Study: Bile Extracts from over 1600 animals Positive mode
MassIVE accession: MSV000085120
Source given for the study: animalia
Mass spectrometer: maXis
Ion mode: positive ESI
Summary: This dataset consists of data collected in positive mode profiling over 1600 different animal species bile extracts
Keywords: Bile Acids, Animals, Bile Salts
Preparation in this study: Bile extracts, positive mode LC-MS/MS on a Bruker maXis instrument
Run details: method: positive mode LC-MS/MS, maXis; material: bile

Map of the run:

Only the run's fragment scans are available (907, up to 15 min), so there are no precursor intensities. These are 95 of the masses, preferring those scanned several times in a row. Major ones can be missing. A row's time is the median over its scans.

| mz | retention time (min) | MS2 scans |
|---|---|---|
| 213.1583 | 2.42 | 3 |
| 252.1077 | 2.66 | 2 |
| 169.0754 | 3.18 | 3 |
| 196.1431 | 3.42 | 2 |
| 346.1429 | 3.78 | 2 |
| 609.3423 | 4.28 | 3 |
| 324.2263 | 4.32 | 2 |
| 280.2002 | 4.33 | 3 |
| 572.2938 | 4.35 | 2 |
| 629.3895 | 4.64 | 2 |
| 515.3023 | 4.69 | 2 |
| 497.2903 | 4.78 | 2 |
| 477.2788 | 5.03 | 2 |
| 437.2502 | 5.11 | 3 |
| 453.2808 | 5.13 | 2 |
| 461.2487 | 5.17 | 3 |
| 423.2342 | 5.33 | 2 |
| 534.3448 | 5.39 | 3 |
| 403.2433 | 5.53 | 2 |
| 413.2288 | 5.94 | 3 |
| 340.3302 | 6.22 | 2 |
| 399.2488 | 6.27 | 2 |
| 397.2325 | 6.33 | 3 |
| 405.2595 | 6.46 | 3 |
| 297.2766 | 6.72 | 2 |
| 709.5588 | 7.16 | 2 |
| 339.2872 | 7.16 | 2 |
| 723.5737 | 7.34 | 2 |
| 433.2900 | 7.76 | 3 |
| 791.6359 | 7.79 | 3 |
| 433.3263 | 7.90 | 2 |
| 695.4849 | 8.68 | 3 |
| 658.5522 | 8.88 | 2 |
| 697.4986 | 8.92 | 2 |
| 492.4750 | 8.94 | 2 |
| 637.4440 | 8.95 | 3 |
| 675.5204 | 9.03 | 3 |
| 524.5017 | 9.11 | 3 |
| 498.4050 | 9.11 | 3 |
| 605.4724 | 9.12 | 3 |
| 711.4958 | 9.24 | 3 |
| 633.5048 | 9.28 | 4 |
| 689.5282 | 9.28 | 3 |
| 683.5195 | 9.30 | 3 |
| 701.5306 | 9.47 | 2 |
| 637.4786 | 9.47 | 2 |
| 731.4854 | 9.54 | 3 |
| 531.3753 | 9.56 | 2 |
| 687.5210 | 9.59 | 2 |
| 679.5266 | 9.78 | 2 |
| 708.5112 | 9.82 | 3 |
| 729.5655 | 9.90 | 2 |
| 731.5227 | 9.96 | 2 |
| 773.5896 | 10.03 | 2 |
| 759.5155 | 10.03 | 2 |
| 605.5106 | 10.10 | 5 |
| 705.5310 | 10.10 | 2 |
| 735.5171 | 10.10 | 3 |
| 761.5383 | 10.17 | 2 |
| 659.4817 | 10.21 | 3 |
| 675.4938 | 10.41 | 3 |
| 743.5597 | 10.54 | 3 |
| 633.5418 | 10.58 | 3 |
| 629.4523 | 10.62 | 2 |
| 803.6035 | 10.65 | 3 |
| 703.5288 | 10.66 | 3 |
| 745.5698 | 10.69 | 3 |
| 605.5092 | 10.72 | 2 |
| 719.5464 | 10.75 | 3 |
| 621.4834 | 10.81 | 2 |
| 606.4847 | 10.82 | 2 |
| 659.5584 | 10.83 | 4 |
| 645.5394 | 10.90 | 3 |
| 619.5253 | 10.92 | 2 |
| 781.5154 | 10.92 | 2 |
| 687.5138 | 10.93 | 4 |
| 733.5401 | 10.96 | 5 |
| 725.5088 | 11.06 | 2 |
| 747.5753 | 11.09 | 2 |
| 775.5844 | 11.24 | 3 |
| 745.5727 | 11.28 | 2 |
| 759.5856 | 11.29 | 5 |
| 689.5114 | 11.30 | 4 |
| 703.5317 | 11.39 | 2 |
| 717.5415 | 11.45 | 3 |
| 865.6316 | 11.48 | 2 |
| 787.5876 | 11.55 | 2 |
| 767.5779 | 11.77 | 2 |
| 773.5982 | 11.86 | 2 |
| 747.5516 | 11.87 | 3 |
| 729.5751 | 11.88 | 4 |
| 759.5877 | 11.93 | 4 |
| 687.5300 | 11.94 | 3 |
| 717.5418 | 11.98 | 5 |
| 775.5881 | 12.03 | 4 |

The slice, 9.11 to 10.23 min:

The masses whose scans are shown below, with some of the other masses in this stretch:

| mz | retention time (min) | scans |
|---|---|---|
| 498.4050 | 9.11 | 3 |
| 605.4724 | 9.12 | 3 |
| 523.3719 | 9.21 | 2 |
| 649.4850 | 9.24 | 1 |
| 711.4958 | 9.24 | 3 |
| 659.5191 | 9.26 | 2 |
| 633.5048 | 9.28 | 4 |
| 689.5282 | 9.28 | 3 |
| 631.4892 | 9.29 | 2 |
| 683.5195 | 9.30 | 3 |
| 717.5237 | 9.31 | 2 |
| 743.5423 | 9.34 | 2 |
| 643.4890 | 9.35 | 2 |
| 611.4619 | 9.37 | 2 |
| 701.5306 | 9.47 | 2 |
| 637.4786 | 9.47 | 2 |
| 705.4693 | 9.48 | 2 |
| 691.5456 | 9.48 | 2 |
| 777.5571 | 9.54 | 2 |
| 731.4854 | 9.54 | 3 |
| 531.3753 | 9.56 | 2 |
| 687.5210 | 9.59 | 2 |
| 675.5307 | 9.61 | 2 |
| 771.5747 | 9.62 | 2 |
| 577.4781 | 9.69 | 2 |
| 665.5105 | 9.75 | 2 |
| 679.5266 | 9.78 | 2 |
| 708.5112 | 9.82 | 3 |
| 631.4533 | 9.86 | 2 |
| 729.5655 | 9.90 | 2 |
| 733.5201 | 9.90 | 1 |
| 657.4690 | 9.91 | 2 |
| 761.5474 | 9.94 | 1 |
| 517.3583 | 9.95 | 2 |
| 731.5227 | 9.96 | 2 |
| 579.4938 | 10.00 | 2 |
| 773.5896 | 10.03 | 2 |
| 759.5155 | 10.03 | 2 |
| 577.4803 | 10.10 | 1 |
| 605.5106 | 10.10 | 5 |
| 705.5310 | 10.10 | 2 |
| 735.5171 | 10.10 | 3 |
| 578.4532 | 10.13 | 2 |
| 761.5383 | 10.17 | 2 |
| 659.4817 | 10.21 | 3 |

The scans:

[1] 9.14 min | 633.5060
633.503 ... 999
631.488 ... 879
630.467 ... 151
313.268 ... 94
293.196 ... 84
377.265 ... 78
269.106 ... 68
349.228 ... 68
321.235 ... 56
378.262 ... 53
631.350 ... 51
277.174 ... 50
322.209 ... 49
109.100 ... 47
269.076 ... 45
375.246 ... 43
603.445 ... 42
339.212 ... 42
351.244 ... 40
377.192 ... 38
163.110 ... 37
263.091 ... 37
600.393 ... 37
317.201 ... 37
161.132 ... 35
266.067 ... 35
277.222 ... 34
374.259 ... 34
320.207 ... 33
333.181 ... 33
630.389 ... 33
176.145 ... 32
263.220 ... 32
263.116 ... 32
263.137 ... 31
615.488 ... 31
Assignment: The ion is C37H70NaO6+. This scan alone may not settle the call.

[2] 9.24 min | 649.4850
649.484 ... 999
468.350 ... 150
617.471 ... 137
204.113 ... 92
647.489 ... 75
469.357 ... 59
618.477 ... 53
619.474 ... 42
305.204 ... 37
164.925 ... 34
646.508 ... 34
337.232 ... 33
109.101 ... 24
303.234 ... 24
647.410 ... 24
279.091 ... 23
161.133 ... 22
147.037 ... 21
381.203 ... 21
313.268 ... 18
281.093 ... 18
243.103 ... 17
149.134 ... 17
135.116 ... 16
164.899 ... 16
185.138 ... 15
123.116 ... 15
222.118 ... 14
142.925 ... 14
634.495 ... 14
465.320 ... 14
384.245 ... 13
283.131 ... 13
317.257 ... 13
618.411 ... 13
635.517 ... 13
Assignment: Mass differences fit CH2O to 619.474. Formula: undetermined. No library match.

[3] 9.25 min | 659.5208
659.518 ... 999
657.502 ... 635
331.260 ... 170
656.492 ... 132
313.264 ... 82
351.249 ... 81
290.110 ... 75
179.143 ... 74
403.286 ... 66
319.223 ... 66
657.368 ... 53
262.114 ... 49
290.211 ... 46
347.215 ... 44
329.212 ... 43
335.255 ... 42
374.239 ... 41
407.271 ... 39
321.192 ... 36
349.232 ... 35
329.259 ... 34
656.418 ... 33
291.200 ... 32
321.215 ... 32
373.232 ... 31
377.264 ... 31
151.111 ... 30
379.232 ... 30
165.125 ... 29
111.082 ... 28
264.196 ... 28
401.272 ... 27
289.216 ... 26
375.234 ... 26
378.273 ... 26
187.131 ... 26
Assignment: The ion is C39H72NaO6+. This scan alone may not settle the call.

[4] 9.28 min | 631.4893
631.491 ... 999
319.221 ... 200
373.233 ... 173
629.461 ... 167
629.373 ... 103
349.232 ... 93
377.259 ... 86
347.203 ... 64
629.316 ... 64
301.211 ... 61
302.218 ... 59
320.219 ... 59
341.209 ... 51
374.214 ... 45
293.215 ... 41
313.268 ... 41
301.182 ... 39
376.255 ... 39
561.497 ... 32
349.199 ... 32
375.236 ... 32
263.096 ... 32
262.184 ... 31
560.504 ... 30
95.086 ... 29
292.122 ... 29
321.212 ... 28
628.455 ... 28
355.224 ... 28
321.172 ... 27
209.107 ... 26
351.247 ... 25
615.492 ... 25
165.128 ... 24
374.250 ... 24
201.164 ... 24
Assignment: The ion is C37H68NaO6+. This scan alone may not settle the call.

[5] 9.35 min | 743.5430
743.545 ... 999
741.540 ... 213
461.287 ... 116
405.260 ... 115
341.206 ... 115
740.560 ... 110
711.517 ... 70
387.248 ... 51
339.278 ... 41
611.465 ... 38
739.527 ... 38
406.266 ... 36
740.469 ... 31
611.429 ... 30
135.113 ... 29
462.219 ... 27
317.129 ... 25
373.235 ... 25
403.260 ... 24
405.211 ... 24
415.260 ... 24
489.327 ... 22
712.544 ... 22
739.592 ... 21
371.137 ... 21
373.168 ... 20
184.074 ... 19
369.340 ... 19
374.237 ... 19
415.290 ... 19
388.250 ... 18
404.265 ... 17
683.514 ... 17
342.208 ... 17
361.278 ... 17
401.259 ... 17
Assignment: Mass differences fit CH4O to 711.517. Formula: undetermined. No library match.

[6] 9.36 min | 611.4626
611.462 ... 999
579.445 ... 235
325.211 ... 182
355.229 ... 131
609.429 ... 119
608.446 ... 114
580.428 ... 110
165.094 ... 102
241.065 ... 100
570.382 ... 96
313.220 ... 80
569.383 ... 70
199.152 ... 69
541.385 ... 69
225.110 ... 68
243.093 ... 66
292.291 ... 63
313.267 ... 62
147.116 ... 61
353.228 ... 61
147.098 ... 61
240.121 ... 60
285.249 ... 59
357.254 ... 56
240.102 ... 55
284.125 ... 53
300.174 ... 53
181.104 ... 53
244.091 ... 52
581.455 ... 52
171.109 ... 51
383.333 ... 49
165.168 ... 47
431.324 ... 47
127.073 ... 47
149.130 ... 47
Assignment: Tentative composition C37H64NaO5+. This scan alone may not settle the call.

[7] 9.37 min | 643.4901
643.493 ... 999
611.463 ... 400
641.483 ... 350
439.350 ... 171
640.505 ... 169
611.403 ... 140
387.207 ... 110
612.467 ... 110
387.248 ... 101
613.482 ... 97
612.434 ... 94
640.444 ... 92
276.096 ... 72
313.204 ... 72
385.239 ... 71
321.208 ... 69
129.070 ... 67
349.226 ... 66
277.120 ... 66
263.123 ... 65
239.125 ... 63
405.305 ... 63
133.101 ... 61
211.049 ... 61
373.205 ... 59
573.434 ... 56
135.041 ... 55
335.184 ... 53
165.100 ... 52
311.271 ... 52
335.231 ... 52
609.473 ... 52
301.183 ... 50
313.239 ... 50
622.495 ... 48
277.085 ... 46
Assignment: Mass differences fit CH2O to 613.482, CH4O to 611.463. Low-mass fragments fit 133.101 C10H13+, 129.070 C10H9+. Formula: undetermined. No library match.

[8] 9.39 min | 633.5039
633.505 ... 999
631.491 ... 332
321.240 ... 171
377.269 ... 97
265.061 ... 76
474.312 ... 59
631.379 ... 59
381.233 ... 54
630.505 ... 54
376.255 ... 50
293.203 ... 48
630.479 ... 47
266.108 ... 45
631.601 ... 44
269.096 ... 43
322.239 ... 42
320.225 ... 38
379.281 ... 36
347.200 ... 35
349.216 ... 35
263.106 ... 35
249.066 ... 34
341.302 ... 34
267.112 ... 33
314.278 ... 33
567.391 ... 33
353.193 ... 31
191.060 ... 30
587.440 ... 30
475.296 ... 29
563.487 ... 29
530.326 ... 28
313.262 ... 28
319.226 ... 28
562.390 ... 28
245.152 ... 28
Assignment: Tentative composition C34H69N2O8+. This scan alone may not settle the call.

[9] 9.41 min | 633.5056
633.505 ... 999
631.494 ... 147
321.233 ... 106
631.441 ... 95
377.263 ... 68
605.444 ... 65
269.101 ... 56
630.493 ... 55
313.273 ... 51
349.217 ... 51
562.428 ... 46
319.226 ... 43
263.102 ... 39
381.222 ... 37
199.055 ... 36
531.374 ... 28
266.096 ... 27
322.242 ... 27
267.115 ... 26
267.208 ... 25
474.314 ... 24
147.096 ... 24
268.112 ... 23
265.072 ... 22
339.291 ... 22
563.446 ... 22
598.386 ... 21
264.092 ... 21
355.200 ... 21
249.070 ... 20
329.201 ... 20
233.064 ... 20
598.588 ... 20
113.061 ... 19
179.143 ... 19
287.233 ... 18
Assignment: Tentative composition C34H69N2O8+. This scan alone may not settle the call.

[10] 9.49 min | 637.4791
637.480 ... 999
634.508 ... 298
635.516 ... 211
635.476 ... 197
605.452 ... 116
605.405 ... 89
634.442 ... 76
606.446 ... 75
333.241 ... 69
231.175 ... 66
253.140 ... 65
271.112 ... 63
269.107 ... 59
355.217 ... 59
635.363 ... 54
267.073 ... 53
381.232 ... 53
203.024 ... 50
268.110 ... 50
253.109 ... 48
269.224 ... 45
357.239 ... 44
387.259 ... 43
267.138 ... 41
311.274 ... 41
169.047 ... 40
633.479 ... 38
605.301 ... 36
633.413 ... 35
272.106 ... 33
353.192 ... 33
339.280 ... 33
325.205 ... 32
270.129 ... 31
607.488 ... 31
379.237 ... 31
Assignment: Mass differences fit CH4O to 605.452. Formula: undetermined. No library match.

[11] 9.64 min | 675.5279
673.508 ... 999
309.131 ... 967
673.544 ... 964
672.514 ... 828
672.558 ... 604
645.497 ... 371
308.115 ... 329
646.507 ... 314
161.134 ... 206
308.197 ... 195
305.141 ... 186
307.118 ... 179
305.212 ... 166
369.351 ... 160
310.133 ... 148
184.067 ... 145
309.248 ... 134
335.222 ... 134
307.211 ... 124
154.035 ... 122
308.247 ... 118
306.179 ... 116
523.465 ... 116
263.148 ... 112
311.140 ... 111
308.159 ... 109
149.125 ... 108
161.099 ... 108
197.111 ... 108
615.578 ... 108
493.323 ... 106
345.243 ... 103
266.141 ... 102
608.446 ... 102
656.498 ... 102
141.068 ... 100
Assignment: Reads as inorganic or metal-containing ion. This scan alone may not settle the call. (p = 0.78)

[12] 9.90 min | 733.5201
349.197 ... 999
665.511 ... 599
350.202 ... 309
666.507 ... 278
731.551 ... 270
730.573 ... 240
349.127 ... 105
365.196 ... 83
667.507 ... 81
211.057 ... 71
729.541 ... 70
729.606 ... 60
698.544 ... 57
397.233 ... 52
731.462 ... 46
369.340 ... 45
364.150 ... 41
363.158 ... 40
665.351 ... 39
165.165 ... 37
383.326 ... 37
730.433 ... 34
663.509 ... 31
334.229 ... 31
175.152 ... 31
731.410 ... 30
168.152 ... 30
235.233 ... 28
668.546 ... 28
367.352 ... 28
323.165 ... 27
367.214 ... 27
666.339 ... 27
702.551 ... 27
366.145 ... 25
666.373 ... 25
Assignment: Tentative formulas, best first: C43H73O9+ 0.17. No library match.

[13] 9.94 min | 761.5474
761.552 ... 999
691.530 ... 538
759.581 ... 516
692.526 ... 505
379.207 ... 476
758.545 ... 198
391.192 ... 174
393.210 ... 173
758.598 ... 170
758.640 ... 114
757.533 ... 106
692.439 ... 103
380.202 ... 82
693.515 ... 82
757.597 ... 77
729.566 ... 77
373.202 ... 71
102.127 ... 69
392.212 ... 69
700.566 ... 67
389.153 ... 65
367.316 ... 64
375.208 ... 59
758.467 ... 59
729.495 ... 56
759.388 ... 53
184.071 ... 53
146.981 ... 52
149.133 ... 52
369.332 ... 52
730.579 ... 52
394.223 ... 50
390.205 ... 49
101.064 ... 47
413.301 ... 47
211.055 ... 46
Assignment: Low-mass fragments fit 149.133 C11H17+, 102.127 C6H16N+. Formula: undetermined. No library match.

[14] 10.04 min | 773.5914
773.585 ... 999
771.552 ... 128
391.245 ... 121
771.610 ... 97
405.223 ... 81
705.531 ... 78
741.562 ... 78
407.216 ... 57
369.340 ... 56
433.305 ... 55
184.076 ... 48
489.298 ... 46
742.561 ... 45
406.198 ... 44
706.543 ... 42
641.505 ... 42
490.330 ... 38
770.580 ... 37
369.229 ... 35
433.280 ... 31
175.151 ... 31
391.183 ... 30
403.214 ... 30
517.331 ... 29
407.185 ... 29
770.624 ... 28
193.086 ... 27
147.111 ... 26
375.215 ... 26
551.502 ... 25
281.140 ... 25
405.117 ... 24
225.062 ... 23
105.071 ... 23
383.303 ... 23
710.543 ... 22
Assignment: Mass differences fit CH4O to 741.562, C5H8 to 705.531. Low-mass fragments fit 147.111 C6H15N2O2+, 105.071 C8H9+. Formula: undetermined. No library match.

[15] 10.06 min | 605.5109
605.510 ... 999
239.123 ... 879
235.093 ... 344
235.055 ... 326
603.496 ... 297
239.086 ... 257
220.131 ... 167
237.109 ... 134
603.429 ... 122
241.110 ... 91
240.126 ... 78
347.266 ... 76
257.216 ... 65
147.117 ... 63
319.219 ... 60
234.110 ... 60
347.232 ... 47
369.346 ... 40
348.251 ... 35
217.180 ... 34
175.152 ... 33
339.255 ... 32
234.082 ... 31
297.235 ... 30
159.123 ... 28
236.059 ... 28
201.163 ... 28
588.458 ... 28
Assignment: Tentative composition C38H69O5+. This ion alone may not settle the call.

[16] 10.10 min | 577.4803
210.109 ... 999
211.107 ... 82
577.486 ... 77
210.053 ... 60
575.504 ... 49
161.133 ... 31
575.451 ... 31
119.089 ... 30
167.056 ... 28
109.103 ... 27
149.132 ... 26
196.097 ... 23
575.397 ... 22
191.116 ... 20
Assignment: Tentative formulas, best first: C31H65N2O7+ 0.09. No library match.

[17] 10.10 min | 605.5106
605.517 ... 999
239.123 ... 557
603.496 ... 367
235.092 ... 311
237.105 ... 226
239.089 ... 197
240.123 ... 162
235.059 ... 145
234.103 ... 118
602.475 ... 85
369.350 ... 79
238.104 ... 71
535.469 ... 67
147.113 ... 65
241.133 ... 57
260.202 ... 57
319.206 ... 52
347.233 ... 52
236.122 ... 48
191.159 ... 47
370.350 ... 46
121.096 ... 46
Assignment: Tentative composition C38H69O5+. This ion alone may not settle the call.

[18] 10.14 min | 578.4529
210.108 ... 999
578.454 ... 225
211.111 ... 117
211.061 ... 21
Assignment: Tentative formulas, best first: C33H60N3O5+ 0.09. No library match.

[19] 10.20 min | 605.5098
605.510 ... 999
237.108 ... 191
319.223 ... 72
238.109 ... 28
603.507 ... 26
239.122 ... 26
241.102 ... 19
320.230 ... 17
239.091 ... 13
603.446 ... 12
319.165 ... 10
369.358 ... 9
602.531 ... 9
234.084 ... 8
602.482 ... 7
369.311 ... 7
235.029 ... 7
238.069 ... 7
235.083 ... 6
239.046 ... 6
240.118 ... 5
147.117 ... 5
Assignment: Tentative formulas, best first: C33H69N2O7+ 0.10. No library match.

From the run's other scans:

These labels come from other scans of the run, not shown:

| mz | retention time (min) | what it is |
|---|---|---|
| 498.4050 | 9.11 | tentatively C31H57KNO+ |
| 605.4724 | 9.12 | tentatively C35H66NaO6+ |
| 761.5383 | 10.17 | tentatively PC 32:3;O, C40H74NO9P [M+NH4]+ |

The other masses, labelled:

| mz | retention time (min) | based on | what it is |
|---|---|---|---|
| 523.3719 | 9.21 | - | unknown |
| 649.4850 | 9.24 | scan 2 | unknown |
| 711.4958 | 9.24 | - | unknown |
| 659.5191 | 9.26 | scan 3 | probably C39H72NaO6+ |
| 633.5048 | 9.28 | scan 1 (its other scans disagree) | probably C37H70NaO6+ |
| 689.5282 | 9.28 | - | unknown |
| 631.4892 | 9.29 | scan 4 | probably C37H68NaO6+ |
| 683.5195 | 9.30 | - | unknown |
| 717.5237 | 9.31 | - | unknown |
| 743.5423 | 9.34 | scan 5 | unknown |
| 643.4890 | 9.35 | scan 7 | unknown |
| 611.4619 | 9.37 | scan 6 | tentatively C37H64NaO5+ |
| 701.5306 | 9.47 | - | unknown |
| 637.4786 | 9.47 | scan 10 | unknown |
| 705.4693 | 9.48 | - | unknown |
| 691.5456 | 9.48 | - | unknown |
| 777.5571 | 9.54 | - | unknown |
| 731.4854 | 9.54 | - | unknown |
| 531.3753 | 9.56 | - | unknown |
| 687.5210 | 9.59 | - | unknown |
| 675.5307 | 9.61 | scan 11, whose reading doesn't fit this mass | unknown |
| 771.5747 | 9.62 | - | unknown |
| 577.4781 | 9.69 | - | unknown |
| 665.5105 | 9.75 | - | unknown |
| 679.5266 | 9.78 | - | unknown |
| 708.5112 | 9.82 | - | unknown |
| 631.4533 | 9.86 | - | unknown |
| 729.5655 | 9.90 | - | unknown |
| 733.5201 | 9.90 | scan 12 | unknown |
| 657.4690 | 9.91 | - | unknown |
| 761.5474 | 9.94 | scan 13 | unknown |
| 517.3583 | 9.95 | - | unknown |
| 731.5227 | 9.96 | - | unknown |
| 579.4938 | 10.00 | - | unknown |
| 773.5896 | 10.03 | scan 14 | unknown |
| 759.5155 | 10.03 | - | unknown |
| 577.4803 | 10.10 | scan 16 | unknown |
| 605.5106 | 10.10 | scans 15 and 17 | tentatively C38H69O5+ |
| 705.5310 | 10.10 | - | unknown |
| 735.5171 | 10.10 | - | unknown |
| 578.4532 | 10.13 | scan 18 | unknown |
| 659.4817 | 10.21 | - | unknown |